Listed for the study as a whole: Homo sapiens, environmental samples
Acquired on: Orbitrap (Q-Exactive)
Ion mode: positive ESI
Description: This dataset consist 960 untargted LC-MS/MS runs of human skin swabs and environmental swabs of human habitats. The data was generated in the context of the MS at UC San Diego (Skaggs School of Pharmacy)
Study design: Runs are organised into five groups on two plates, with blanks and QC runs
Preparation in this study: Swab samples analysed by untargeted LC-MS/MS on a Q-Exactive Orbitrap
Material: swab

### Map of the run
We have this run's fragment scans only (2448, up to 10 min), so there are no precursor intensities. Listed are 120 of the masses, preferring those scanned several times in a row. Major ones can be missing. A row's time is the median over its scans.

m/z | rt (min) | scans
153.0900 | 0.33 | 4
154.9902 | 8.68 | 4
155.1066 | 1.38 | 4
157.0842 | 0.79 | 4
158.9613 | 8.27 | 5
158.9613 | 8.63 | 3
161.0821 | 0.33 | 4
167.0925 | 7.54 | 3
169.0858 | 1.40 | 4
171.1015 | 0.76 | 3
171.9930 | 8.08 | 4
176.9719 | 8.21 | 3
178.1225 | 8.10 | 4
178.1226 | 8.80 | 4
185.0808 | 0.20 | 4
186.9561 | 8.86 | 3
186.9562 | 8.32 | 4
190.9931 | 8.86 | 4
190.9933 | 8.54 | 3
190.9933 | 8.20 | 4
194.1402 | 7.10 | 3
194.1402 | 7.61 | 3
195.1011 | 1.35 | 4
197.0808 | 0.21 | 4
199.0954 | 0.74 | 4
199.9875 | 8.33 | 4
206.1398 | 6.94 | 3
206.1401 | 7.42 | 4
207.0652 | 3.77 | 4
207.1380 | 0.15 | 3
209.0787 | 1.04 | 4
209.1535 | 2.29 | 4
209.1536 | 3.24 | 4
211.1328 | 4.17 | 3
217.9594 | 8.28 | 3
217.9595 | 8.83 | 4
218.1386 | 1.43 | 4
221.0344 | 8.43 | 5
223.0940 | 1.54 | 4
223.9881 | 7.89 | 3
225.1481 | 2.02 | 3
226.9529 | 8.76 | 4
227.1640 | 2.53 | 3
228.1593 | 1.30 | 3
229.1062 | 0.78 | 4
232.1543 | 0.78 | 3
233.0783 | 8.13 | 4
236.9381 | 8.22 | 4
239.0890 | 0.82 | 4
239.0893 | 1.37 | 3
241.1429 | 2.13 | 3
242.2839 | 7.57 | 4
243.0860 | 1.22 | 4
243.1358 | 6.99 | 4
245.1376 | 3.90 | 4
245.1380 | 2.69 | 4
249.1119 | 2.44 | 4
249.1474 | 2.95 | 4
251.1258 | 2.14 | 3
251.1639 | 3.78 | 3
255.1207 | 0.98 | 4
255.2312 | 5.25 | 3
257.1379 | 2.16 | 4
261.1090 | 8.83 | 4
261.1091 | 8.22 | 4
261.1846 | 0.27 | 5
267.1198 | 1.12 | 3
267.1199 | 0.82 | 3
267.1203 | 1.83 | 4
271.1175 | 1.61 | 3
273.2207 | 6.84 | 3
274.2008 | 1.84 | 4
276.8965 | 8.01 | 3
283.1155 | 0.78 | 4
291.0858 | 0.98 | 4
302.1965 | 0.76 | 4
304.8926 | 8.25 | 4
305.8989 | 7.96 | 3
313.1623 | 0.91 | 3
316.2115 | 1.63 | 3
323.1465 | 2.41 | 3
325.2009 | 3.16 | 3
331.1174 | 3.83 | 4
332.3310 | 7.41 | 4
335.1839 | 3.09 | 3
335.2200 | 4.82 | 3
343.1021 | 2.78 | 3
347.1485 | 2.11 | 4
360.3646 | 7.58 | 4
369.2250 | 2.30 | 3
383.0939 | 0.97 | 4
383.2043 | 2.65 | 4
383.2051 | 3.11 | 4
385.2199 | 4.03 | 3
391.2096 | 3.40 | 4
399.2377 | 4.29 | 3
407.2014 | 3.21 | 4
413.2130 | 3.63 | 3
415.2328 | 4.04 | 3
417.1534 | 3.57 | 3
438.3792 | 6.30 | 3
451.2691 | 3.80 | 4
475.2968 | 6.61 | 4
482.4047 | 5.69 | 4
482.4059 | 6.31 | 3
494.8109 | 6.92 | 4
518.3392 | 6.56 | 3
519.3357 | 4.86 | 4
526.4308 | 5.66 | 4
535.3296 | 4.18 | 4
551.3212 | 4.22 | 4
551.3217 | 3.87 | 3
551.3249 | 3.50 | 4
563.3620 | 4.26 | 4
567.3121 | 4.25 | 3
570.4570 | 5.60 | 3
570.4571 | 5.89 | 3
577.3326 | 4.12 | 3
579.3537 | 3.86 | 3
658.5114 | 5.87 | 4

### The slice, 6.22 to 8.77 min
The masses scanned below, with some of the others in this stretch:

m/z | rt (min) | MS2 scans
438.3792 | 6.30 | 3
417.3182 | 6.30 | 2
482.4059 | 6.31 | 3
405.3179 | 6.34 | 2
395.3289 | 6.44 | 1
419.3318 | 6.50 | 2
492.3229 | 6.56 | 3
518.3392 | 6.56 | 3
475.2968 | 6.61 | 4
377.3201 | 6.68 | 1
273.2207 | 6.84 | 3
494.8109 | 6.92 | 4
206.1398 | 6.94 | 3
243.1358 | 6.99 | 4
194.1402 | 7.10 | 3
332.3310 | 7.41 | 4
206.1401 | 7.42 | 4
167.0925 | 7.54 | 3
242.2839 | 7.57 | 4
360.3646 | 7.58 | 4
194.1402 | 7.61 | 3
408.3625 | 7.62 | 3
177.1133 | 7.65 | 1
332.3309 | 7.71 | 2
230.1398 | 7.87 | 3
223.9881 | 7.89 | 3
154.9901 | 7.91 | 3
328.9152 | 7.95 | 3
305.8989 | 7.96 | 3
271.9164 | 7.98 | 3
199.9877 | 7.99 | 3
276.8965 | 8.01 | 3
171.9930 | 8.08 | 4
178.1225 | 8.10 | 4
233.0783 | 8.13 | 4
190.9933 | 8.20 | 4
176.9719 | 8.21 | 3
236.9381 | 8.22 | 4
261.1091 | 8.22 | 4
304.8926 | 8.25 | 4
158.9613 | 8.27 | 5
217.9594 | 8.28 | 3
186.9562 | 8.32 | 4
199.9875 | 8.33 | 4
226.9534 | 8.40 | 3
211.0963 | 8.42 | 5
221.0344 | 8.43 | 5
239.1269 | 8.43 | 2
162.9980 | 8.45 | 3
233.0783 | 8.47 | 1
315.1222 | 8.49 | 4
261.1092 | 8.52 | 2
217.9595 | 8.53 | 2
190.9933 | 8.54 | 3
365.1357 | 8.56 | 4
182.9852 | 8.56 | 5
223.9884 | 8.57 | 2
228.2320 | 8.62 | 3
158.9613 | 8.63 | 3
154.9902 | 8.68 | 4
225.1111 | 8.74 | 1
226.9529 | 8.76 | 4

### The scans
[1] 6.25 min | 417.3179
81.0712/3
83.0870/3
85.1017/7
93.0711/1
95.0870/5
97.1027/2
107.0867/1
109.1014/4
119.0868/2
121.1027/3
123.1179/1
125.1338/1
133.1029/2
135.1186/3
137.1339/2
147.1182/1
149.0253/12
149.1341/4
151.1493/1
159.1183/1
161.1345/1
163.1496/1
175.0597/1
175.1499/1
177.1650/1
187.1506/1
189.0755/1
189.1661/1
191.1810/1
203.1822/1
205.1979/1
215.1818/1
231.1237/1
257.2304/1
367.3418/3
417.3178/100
By mass alone: 109.1014 C8H13+, 85.1017 C6H13+. No confident formula. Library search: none.

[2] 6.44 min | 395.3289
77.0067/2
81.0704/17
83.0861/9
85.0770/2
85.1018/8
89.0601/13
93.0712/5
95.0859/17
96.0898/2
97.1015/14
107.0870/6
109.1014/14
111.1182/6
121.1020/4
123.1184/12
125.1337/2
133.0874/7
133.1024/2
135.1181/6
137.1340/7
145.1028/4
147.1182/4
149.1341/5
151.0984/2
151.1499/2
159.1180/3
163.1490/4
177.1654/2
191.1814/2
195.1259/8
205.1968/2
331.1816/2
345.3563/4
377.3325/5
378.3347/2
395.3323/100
By mass alone: 163.1490 C12H19+, 109.1014 C8H13+, 97.1015 C7H13+, 95.0859 C7H11+, 89.0601 C4H9O2+, 85.1018 C6H13+, 83.0861 C6H11+, 81.0704 C6H9+. Possible markers: 89.0601 (polyethylene glycol unit). No confident formula. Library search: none.

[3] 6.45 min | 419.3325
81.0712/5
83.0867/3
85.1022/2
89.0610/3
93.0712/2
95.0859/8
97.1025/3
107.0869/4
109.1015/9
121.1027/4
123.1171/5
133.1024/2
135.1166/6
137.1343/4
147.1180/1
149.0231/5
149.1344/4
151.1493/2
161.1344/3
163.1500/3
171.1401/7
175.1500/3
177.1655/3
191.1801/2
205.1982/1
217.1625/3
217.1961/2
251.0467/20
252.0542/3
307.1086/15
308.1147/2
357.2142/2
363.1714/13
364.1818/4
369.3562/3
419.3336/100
By mass alone: 135.1166 C10H15+, 123.1171 C9H15+, 109.1015 C8H13+, 95.0859 C7H11+. No confident formula. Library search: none.

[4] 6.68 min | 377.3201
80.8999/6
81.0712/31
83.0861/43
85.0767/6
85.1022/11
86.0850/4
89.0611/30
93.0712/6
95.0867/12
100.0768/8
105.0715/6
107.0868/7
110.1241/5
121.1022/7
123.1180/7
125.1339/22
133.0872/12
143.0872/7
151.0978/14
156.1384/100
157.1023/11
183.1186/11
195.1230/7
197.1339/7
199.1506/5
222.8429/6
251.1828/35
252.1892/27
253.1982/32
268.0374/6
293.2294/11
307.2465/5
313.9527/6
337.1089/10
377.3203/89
Ion formula probably C28H41+.

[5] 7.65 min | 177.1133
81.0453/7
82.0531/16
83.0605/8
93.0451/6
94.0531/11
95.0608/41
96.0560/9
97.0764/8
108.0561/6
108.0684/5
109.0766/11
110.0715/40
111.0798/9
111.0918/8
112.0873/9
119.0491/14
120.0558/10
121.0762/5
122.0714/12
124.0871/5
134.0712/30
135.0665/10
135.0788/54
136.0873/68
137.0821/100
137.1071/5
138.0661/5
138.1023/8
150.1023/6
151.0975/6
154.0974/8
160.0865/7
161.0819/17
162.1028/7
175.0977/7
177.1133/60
Composition C9H13N4+; not identified further.
Peak formulas, by exact mass: m/z 177.1133 precursor | m/z 161.0819 C8H9N4+ | m/z 160.0865 C9H10N3+ | m/z 151.0975 C7H11N4+ | m/z 150.1023 C8H12N3+ | m/z 138.1023 C7H12N3+ | m/z 137.1071 C8H13N2+ | m/z 137.0821 C6H9N4+ | m/z 136.0873 C7H10N3+ | m/z 134.0712 C7H8N3+ | m/z 124.0871 C6H10N3+ | m/z 122.0714 C6H8N3+ | m/z 121.0762 C7H9N2+ | m/z 120.0558 C6H6N3+ | m/z 112.0873 C5H10N3+ | m/z 111.0918 C6H11N2+ | m/z 110.0715 C5H8N3+ | m/z 109.0766 C6H9N2+ | m/z 108.0561 C5H6N3+ | m/z 97.0764 C5H9N2+ | m/z 96.0560 C4H6N3+ | m/z 95.0608 C5H7N2+ | m/z 94.0531 C5H6N2+• | m/z 93.0451 C5H5N2+ | m/z 83.0605 C4H7N2+ | m/z 81.0453 C4H5N2+

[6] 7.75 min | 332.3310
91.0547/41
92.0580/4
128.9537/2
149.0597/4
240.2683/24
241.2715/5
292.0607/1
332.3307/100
Composition C23H42N+; not identified further. Class: Benzene and substituted derivatives.
Peak formulas, by exact mass: m/z 332.3307 precursor | m/z 240.2683 C16H34N+ | m/z 91.0547 C7H7+

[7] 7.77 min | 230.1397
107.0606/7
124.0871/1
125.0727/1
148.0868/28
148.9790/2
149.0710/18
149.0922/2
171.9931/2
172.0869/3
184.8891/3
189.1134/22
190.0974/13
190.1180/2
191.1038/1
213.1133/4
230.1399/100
Composition C12H16N5+; not identified further.
Peak formulas, by exact mass: m/z 230.1399 precursor | m/z 213.1133 C12H13N4+ | m/z 189.1134 C10H13N4+ | m/z 172.0869 C10H10N3+ | m/z 148.0868 C8H10N3+ | m/z 124.0871 C6H10N3+ | m/z 107.0606 C6H7N2+

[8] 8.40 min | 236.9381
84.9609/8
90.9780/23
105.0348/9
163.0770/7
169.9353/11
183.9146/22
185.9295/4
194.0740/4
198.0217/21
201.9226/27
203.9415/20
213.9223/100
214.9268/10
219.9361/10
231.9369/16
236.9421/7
Likely inorganic or metal-containing ion.

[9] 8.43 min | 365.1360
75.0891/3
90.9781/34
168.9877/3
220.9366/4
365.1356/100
Composition C20H22NaO5+; not identified further. This ion alone may not settle the call.

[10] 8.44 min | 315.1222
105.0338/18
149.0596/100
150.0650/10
Likely Diethylene glycol dibenzoate, O=C(OCCOCCOC(=O)c1ccccc1)c1ccccc1 or a close isomer (C18H18O5, [M+H]+).
Peak formulas, by exact mass: m/z 149.0596 C9H9O2+ | m/z 105.0338 C7H5O+
Possible structures for C18H18O5 [M+H]+ (probability): Diethylene glycol dibenzoate, O=C(OCCOCCOC(=O)c1ccccc1)c1ccccc1 (0.42) | other (0.58)

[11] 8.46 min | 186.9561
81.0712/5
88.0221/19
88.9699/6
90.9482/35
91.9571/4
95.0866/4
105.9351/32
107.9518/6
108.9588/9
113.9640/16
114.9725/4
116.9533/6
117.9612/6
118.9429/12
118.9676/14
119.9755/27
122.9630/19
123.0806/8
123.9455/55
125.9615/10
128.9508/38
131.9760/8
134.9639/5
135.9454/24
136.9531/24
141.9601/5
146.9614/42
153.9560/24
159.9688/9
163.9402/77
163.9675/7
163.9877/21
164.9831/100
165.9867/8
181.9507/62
Likely inorganic or metal-containing ion.

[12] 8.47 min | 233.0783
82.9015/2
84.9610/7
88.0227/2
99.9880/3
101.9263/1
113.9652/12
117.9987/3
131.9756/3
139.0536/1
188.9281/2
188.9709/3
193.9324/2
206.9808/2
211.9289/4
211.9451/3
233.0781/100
Likely inorganic or metal-containing ion. A better scan would help confirm this.

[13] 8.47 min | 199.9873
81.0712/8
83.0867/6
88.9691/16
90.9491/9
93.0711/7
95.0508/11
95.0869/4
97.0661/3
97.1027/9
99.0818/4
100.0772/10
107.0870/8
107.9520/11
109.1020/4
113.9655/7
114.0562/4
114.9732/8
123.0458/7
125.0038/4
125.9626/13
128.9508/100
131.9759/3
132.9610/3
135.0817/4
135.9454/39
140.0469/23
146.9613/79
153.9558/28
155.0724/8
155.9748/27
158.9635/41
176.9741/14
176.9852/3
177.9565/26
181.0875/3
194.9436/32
Likely inorganic or metal-containing ion.

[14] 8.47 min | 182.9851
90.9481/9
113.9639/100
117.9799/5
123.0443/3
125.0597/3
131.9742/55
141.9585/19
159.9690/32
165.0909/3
Likely inorganic or metal-containing ion.

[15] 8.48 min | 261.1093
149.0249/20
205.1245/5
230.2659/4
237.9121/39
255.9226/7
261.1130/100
Likely inorganic or metal-containing ion. A better scan would help confirm this.

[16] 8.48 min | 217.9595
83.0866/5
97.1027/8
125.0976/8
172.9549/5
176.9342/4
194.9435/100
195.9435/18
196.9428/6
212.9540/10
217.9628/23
Likely inorganic or metal-containing ion.

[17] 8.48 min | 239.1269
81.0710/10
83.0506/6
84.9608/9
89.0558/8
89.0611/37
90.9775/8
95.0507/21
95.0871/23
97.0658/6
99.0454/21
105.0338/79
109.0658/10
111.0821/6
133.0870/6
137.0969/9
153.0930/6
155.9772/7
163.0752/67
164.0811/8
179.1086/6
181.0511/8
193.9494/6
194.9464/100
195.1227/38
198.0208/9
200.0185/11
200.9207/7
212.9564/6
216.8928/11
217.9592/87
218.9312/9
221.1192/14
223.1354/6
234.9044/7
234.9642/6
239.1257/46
By mass alone: 137.0969 C9H13O+. No confident formula. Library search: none.

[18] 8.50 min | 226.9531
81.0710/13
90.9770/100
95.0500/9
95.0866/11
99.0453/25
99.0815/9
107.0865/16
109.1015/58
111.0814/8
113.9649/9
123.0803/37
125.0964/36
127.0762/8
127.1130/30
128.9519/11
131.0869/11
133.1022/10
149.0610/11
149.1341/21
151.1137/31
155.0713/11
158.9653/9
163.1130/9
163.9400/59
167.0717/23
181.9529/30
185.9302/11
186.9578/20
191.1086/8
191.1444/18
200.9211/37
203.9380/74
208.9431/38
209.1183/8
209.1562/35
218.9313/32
Likely salt cluster ion. A better scan would help confirm this.

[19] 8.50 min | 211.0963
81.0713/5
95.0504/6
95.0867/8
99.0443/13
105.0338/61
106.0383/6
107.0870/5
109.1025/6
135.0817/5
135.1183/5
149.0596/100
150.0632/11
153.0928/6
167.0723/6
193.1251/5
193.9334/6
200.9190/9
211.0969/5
Tentatively 2-(2-Hydroxyethoxy)ethyl benzoate, O=C(OCCOCCO)c1ccccc1 (C11H14O4, [M+H]+). Class: Benzene and substituted derivatives.
Peak formulas, by exact mass: m/z 211.0969 precursor | m/z 149.0596 C9H9O2+ | m/z 105.0338 C7H5O+ | m/z 99.0443 C5H7O2+
Possible structures for C11H14O4 [M+H]+ (probability): 2-(2-Hydroxyethoxy)ethyl benzoate, O=C(OCCOCCO)c1ccccc1 (0.54) | other (0.46)

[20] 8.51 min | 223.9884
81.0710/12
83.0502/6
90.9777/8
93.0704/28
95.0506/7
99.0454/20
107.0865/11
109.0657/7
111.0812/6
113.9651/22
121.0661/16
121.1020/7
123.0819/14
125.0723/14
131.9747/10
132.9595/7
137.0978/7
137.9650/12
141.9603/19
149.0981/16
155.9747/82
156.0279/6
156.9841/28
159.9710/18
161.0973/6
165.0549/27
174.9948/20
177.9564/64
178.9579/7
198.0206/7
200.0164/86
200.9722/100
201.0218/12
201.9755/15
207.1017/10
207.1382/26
Likely inorganic or metal-containing ion. A better scan would help confirm this.

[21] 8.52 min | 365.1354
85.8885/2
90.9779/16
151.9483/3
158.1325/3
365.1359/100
Ion formula probably C20H22NaO5+. This ion alone may not settle the call.

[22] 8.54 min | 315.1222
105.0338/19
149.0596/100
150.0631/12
Likely Diethylene glycol dibenzoate, O=C(OCCOCCOC(=O)c1ccccc1)c1ccccc1 or a close isomer (C18H18O5, [M+H]+).
Peak formulas, by exact mass: m/z 149.0596 C9H9O2+ | m/z 105.0338 C7H5O+
Possible structures for C18H18O5 [M+H]+ (probability): Diethylene glycol dibenzoate, O=C(OCCOCCOC(=O)c1ccccc1)c1ccccc1 (0.42) | other (0.58)

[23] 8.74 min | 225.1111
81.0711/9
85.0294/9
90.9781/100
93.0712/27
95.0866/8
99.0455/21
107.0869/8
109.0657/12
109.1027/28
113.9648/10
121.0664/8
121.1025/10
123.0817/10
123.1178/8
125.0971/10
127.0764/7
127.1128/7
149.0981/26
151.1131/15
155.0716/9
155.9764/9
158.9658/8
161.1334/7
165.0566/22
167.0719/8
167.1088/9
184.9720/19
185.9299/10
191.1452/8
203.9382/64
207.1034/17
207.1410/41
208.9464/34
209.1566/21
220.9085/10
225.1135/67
Ion formula probably C12H17O4+. The call may need more than this one scan. Some main peaks are unassigned, so the spectrum may be mixed.

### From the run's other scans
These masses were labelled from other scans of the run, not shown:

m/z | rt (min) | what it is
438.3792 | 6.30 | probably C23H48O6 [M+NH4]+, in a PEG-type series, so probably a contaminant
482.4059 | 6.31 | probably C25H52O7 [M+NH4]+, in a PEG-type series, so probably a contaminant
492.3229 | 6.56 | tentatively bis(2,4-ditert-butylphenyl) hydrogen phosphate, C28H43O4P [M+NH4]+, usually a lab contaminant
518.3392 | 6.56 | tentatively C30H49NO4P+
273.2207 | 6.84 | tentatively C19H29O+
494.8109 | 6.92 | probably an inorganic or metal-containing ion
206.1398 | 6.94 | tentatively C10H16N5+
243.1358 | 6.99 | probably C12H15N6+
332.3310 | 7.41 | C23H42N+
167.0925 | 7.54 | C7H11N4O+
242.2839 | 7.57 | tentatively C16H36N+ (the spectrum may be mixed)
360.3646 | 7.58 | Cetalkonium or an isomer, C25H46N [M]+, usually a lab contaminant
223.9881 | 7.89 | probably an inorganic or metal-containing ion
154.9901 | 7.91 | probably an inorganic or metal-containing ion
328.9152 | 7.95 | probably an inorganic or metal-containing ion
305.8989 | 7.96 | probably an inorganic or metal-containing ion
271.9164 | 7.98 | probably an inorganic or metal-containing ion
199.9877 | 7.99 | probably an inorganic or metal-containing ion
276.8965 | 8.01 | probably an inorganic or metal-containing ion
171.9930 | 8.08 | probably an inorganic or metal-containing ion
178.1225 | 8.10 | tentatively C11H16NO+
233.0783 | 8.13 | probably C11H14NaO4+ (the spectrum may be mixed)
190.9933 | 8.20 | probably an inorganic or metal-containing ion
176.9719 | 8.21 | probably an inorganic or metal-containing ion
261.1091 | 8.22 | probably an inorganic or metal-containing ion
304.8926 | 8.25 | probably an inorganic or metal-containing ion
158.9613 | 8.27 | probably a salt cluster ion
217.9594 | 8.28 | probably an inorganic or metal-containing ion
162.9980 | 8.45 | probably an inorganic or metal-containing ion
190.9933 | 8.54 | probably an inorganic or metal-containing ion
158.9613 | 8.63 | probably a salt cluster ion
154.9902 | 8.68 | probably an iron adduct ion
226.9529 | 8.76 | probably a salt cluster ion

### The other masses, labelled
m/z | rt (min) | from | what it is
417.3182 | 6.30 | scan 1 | unknown
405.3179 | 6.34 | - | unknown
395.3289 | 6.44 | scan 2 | unknown
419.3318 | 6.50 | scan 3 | unknown
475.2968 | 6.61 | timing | probably [M+H]+ of the molecule that gives 492.3229 (C28H43O4P), usually a lab contaminant
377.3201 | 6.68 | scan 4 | tentatively C28H41+
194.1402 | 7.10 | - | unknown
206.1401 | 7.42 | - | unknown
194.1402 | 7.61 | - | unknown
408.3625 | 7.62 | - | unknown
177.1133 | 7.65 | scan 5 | C9H13N4+
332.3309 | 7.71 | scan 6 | C23H42N+
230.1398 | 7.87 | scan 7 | C12H16N5+
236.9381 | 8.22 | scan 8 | probably an inorganic or metal-containing ion
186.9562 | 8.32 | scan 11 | probably an inorganic or metal-containing ion
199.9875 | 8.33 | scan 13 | probably an inorganic or metal-containing ion
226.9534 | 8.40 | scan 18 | probably a salt cluster ion
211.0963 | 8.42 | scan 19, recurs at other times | tentatively 2-(2-Hydroxyethoxy)ethyl benzoate, C11H14O4 [M+H]+, usually a lab contaminant (perhaps background, or a peak's tail)
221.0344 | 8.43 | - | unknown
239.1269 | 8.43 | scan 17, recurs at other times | unknown (perhaps background, or a peak's tail)
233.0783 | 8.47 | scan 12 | probably an inorganic or metal-containing ion
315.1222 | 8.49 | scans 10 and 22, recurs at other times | likely Diethylene glycol dibenzoate or an isomer, C18H18O5 [M+H]+, usually a lab contaminant (perhaps background, or a peak's tail)
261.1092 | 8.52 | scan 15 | probably an inorganic or metal-containing ion
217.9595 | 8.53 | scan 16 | probably an inorganic or metal-containing ion
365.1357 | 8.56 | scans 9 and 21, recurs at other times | probably C20H22NaO5+ (perhaps background, or a peak's tail)
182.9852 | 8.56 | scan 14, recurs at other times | probably an inorganic or metal-containing ion (perhaps background, or a peak's tail)
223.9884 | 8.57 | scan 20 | probably an inorganic or metal-containing ion
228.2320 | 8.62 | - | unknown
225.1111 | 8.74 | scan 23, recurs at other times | tentatively C12H17O4+ (the spectrum may be mixed) (perhaps background, or a peak's tail)

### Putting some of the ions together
- At 6.56 min, 2 masses probably come from one molecule, tentatively bis(2,4-ditert-butylphenyl) hydrogen phosphate (C28H43O4P), usually a lab contaminant: 492.3229 [M+NH4]+ and 475.2968 [M+H]+.